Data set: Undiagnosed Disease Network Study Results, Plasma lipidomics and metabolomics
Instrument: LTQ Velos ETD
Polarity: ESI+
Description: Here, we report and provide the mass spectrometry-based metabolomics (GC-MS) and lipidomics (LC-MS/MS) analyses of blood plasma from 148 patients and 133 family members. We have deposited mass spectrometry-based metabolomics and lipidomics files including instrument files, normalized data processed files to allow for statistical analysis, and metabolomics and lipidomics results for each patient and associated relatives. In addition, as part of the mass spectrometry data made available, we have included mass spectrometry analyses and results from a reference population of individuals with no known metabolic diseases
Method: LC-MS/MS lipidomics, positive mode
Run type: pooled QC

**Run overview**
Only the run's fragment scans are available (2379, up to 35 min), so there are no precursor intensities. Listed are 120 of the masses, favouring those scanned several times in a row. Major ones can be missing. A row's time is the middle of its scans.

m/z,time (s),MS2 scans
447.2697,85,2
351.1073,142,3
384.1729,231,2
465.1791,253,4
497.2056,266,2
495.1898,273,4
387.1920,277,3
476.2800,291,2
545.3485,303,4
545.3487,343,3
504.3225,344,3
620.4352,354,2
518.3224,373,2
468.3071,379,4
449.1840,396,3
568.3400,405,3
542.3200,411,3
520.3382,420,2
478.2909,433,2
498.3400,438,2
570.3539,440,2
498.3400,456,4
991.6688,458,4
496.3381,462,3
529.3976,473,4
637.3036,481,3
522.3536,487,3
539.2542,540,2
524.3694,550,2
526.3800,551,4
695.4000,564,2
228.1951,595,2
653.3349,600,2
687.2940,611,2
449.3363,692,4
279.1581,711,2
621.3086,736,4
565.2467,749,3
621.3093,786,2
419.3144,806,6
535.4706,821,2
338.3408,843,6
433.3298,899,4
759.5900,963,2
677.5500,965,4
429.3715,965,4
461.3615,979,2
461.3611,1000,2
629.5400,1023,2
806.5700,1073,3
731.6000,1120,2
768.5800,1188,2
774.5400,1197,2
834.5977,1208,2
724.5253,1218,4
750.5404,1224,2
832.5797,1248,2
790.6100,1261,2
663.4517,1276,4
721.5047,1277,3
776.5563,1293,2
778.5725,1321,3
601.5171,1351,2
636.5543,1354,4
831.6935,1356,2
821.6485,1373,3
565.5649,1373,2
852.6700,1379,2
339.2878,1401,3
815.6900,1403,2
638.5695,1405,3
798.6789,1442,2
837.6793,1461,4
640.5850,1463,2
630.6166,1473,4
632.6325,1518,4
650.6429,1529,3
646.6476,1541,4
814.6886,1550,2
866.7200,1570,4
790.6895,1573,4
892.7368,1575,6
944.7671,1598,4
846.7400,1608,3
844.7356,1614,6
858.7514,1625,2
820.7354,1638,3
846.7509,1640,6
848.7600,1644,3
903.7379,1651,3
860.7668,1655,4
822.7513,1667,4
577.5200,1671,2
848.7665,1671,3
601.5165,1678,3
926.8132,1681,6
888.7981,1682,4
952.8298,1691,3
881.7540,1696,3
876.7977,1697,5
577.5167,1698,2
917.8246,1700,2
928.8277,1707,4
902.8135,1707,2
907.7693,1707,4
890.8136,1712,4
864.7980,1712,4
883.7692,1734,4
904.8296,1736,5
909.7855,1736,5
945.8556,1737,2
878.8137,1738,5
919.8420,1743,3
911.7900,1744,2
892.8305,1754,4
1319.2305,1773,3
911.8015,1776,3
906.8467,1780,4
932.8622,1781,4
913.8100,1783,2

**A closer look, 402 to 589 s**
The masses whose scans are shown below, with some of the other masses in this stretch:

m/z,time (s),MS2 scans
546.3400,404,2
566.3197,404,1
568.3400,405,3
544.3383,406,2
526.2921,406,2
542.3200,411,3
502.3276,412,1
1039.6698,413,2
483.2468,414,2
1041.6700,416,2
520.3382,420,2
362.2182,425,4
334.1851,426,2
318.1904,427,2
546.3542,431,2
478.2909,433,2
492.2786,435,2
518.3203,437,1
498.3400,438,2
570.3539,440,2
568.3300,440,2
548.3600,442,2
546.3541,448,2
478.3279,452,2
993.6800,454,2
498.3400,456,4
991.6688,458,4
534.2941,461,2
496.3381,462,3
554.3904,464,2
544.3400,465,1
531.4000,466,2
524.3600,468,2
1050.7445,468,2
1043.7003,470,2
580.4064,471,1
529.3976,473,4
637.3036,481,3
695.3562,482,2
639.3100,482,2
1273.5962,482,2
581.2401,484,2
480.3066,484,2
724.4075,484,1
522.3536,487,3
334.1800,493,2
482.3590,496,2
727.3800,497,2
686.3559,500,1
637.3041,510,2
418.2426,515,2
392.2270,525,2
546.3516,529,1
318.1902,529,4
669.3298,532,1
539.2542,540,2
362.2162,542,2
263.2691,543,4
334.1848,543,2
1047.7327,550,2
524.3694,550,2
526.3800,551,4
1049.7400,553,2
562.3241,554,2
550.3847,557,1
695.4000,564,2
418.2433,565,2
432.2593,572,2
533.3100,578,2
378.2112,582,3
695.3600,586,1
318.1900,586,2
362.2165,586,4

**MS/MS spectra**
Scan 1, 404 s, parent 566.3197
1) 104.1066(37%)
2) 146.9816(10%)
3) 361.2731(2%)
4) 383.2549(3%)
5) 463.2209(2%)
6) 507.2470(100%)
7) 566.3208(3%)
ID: Probably LPC 20:4, C28H50NO7P, as [M+Na]+. Estimated probability 0.89.
Peaks: 566.3208 C28H50NNaO7P+ precursor | 507.2470 C25H41NaO7P+ (loss of C3H9N) | 146.9816 C2H5NaO4P+ | 104.1066 C5H14NO+

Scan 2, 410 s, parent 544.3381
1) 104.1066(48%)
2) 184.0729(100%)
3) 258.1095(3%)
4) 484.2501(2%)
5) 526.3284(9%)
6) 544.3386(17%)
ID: Appears at about the same time as scan 1, and together they fit one molecule, C28H50NO7P, as [M+Na]+ there and [M+H]+ here. Fragments are those of a lysophosphatidylcholine. Mass fits LPC 20:4, C28H50NO7P, as [M+H]+.
Peaks: 544.3386 C28H51NO7P+ precursor | 526.3284 C28H49NO6P+ (loss of H2O) | 184.0729 C5H15NO4P+ | 104.1066 C5H14NO+

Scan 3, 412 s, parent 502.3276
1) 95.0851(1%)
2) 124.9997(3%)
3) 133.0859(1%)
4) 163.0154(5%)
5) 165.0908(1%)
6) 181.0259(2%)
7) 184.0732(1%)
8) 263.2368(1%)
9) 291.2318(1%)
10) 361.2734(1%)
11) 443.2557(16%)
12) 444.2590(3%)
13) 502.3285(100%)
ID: Ion formula probably C26H49NO6P+. Estimated probability 0.88.
Peaks: 502.3285 C26H49NO6P+ precursor | 443.2557 C23H40O6P+ (loss of C3H9N) | 361.2734 C23H37O3+ | 184.0732 C5H15NO4P+ | 181.0259 C5H10O5P+ | 163.0154 C5H8O4P+ | 124.9997 C2H6O4P+

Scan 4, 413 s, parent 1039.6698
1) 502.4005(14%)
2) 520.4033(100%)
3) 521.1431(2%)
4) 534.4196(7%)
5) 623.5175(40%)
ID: Ion formula probably C52H101N2O14P2+. A better scan would help confirm this. Much of the strong signal is not assigned to this ion.

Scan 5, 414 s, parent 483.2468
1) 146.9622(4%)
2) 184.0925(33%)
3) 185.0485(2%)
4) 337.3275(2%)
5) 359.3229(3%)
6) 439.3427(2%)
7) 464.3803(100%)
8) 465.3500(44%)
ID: Ion formula probably C23H41NaO7P+. Another ion of the same compound would help confirm this. Much of the strong signal is not assigned to this ion.

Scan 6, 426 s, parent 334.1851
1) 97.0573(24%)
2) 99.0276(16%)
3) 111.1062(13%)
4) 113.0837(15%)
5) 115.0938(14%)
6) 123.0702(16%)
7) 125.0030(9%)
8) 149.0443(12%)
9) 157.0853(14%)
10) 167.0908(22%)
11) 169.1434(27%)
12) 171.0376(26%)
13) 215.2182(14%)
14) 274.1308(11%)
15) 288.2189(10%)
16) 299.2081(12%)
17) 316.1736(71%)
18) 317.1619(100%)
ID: Ion formula probably C15H28NO7+.

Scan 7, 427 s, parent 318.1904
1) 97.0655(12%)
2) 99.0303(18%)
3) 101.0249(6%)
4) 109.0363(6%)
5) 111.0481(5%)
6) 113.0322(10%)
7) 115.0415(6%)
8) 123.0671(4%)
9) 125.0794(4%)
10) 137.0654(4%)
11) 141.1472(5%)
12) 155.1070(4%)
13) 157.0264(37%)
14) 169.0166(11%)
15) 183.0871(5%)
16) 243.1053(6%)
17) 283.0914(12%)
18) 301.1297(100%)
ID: Ion formula C15H28NO6+; adduct and structure open. A better scan would help confirm this. Much of the strong signal is not assigned to this ion.

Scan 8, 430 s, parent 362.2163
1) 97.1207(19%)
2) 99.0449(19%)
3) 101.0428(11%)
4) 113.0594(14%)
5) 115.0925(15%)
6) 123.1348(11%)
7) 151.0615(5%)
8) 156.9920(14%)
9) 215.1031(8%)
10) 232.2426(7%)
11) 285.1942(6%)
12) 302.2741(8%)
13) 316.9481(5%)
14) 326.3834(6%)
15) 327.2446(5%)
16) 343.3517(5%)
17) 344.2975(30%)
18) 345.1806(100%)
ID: Ion formula C17H32NO7+; adduct and structure open. A better scan would help confirm this.

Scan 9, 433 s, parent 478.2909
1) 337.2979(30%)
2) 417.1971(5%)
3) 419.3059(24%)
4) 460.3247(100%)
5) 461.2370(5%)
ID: Ion formula C23H45NO7P+; adduct and structure open. A better scan would help confirm this.

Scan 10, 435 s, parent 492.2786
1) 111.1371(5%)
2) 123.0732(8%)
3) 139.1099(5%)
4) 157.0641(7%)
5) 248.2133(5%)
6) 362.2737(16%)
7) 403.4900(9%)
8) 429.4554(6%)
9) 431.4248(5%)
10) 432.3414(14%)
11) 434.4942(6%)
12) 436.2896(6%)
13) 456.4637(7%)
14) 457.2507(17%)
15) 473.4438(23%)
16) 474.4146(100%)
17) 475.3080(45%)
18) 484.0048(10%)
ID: Ion formula C23H42NO10+; adduct and structure open. A better scan would help confirm this.

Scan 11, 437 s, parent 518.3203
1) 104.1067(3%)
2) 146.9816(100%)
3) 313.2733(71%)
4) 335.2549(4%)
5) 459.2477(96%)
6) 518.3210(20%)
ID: A weak lead: LPC 16:0, C24H50NO7P, [M+Na]+. Estimated probability 0.64.
Peaks: 518.3210 C24H50NNaO7P+ precursor | 459.2477 C21H41NaO7P+ (loss of C3H9N) | 313.2733 C19H37O3+ | 146.9816 C2H5NaO4P+

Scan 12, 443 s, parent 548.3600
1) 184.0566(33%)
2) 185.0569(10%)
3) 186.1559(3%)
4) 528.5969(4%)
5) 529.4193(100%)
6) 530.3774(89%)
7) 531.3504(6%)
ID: Ion formula probably C28H53NO7P+. The selected precursor is its M+2 isotope peak.

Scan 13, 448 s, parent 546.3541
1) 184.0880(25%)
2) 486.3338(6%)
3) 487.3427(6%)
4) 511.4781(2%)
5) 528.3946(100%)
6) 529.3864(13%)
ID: Ion formula C28H53NO7P+; adduct and structure open. A better scan would help confirm this. Much of the strong signal is not assigned to this ion.

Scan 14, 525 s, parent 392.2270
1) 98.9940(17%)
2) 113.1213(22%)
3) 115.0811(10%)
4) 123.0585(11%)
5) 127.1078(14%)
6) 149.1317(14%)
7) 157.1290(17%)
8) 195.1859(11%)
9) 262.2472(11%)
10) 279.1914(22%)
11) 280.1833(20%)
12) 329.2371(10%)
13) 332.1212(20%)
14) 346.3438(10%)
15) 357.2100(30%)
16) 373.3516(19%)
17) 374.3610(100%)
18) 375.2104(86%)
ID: By mass alone: 149.1317 C11H17+. Formula: undetermined. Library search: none.

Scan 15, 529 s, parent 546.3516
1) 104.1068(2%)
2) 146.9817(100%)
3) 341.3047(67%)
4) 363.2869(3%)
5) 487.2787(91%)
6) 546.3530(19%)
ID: Probably LPC 18:0, C26H54NO7P, as [M+Na]+. Estimated probability 0.74.
Peaks: 546.3530 C26H54NNaO7P+ precursor | 487.2787 C23H45NaO7P+ (loss of C3H9N) | 341.3047 C21H41O3+ | 146.9817 C2H5NaO4P+

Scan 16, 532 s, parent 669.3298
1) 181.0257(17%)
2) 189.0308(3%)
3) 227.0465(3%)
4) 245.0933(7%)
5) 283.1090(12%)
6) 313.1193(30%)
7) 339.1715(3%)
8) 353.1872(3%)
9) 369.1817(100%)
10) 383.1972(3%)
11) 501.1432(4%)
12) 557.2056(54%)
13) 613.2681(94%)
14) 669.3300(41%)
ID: Precursor loses C4H8 to 613.2681. Candidate ion formulas, none certain: C34H55O9P2+, score 0.20. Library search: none.

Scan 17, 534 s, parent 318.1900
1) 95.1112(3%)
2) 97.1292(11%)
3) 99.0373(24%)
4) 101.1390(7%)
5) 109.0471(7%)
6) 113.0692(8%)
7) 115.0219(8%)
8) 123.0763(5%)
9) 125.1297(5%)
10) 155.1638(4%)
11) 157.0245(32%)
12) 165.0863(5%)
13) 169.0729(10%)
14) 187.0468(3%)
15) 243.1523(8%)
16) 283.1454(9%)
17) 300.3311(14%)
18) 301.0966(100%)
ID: Ion formula C15H28NO6+; adduct and structure open. A better scan would help confirm this. Much of the strong signal is not assigned to this ion.

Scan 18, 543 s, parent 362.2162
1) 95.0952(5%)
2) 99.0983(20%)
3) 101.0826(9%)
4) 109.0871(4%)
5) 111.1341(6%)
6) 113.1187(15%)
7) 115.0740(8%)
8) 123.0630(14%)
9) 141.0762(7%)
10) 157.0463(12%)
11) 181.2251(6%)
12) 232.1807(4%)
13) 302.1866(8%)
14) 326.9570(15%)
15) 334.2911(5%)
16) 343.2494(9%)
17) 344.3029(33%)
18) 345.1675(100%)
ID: Ion formula C17H32NO7+; adduct and structure open. A better scan would help confirm this.

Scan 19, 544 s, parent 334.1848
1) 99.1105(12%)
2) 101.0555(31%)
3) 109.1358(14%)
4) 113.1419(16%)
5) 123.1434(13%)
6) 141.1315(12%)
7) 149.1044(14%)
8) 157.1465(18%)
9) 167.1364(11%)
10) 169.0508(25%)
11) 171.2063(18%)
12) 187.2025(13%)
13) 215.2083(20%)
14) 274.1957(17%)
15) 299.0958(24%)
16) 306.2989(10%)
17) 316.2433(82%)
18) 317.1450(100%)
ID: Formula: undetermined. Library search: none.

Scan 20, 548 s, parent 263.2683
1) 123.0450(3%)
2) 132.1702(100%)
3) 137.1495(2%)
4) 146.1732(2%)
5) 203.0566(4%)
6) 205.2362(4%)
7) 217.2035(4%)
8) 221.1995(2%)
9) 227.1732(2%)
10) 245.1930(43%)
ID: Ion formula probably C14H35N2O2+. A better scan would help confirm this. Much of the strong signal is not assigned to this ion.

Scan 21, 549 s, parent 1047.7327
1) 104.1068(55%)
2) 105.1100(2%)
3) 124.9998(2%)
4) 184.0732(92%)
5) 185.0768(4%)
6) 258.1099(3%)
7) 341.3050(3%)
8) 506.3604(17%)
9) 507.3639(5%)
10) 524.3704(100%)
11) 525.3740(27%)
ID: Ion formula C52H109N2O14P2+; adduct and structure open. Estimated probability 0.99. Class: Glycerophospholipids.
Peaks: 184.0732 C5H15NO4P+ | 104.1068 C5H14NO+

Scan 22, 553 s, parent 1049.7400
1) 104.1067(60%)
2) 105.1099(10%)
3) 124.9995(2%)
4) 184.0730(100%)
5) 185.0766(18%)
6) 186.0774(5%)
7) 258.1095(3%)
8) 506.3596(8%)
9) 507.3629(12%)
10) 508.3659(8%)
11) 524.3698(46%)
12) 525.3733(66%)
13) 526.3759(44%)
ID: Ion formula probably C52H109N2O14P2+. The selected precursor is its M+2 isotope peak.

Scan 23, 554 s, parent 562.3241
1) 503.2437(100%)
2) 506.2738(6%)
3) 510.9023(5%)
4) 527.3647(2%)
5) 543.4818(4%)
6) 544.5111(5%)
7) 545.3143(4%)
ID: Ion formula C26H54KNO7P+; adduct and structure open. A better scan would help confirm this.

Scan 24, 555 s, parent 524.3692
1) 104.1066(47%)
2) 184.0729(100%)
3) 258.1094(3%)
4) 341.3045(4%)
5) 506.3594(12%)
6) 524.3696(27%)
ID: lysophosphatidylcholine; LPC 18:0; C26H54NO7P; [M+H]+.
Peaks: 524.3696 C26H55NO7P+ precursor | 506.3594 C26H53NO6P+ (loss of H2O) | 184.0729 C5H15NO4P+ | 104.1066 C5H14NO+

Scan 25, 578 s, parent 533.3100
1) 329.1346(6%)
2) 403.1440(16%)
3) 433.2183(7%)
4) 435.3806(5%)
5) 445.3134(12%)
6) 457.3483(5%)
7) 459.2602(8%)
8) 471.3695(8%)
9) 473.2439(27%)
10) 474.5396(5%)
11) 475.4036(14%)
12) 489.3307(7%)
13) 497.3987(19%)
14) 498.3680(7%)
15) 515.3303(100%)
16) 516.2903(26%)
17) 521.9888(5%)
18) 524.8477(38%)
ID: Ion formula probably C30H45O8+. A better scan would help confirm this.

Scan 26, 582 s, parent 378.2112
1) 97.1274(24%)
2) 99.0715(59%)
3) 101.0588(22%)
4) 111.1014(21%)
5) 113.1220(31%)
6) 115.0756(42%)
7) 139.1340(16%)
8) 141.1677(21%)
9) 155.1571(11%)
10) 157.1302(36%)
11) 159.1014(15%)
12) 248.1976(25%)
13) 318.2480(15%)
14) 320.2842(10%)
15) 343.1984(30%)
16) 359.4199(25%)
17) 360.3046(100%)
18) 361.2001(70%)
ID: Ion formula probably C17H32NO8+. A better scan would help confirm this.

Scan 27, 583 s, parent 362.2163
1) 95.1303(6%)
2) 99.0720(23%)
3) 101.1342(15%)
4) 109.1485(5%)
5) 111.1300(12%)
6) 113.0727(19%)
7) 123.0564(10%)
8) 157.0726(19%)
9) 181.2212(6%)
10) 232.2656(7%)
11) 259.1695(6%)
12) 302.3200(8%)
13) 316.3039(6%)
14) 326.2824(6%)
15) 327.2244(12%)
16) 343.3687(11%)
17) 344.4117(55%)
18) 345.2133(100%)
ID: Ion formula C17H32NO7+; adduct and structure open. A better scan would help confirm this.

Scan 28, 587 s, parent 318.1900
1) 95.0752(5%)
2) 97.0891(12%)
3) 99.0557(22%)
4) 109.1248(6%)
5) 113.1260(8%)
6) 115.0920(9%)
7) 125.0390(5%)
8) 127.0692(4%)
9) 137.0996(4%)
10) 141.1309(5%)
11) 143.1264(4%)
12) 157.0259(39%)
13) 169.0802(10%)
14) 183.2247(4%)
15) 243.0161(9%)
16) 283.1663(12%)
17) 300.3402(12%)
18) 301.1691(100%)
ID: Ion formula C15H28NO6+; adduct and structure open. A better scan would help confirm this. Much of the strong signal is not assigned to this ion.

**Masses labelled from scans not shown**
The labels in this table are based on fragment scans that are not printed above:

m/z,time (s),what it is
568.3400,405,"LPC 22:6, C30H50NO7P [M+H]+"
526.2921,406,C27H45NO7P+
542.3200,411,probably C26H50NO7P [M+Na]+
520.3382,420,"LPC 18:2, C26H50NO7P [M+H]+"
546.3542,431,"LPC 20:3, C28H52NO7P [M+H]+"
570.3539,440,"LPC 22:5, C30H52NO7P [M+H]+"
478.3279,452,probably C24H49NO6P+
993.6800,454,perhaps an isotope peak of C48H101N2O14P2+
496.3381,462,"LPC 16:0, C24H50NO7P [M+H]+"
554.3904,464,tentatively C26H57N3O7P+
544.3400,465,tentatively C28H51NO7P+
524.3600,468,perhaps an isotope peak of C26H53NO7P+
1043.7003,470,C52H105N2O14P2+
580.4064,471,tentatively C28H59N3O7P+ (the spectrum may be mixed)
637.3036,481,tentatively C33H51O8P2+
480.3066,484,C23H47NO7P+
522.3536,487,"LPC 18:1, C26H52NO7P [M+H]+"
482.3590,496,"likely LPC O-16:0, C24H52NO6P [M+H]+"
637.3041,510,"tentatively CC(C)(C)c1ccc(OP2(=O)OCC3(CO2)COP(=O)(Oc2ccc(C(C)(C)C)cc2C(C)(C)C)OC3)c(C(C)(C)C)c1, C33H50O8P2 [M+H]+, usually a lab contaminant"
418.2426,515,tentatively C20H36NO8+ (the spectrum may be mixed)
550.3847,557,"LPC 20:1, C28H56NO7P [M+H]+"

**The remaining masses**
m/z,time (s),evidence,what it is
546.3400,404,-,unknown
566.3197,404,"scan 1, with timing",probably [M+Na]+ of the molecule that gives 544.3383 (LPC 20:4)
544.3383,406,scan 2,"LPC 20:4, C28H50NO7P [M+H]+"
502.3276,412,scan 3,tentatively C26H49NO6P+
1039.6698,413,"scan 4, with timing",probably [2M+H]+ of the molecule that gives 542.3200 (C26H50NO7P)
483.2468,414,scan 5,tentatively C23H41NaO7P+ (the spectrum may be mixed)
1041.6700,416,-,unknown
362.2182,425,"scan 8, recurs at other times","probably C17H32NO7+ (perhaps background, or a peak's tail)"
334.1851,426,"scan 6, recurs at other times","tentatively C15H28NO7+ (perhaps background, or a peak's tail)"
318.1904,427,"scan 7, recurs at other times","probably C15H28NO6+ (the spectrum may be mixed) (perhaps background, or a peak's tail)"
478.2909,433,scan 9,probably C23H45NO7P+
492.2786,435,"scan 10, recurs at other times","probably C23H42NO10+ (perhaps background, or a peak's tail)"
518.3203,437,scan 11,"tentatively LPC 16:0, C24H50NO7P [M+Na]+"
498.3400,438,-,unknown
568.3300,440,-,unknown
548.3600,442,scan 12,perhaps an isotope peak of C28H53NO7P+
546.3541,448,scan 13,probably C28H53NO7P+ (the spectrum may be mixed)
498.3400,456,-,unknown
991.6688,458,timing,probably [2M+H]+ of the molecule that gives 496.3381 (LPC 16:0)
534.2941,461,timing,probably [M+K]+ of the molecule that gives 496.3381 (LPC 16:0)
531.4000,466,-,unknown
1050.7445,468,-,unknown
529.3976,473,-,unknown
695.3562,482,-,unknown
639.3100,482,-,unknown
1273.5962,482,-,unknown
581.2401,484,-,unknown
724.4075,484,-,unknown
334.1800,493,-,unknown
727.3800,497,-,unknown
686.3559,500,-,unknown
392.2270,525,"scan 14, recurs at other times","unknown (perhaps background, or a peak's tail)"
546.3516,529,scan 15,"likely LPC 18:0, C26H54NO7P [M+Na]+"
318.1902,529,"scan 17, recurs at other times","probably C15H28NO6+ (the spectrum may be mixed) (perhaps background, or a peak's tail)"
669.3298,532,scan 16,unknown
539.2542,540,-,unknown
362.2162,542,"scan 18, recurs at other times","probably C17H32NO7+ (perhaps background, or a peak's tail)"
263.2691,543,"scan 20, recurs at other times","tentatively C14H35N2O2+ (the spectrum may be mixed) (perhaps background, or a peak's tail)"
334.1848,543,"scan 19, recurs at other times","unknown (perhaps background, or a peak's tail)"
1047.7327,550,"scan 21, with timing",probably [2M+H]+ of the molecule that gives 524.3694 (LPC 18:0)
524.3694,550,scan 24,"LPC 18:0, C26H54NO7P [M+H]+"
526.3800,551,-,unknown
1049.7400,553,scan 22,perhaps an isotope peak of C52H109N2O14P2+
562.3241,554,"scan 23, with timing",probably [M+K]+ of the molecule that gives 524.3694 (LPC 18:0)
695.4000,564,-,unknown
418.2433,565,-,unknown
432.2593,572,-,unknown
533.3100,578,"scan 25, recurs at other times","tentatively C30H45O8+ (perhaps background, or a peak's tail)"
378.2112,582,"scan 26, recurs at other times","tentatively C17H32NO8+ (perhaps background, or a peak's tail)"
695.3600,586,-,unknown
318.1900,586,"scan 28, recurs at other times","probably C15H28NO6+ (the spectrum may be mixed) (perhaps background, or a peak's tail)"
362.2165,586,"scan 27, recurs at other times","probably C17H32NO7+ (perhaps background, or a peak's tail)"

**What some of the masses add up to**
- At 406 s, 2 masses probably come from one molecule, LPC 20:4 (C28H50NO7P): 544.3383 [M+H]+ and 566.3197 [M+Na]+.
- At 411 s, 2 masses probably come from one molecule, C26H50NO7P: 542.3200 [M+Na]+ and 1039.6698 [2M+H]+.
- At 462 s, 3 masses probably come from one molecule, LPC 16:0 (C24H50NO7P): 496.3381 [M+H]+, 534.2941 [M+K]+ and 991.6688 [2M+H]+.
- At 550 s, 3 masses probably come from one molecule, LPC 18:0 (C26H54NO7P): 524.3694 [M+H]+, 562.3241 [M+K]+ and 1047.7327 [2M+H]+.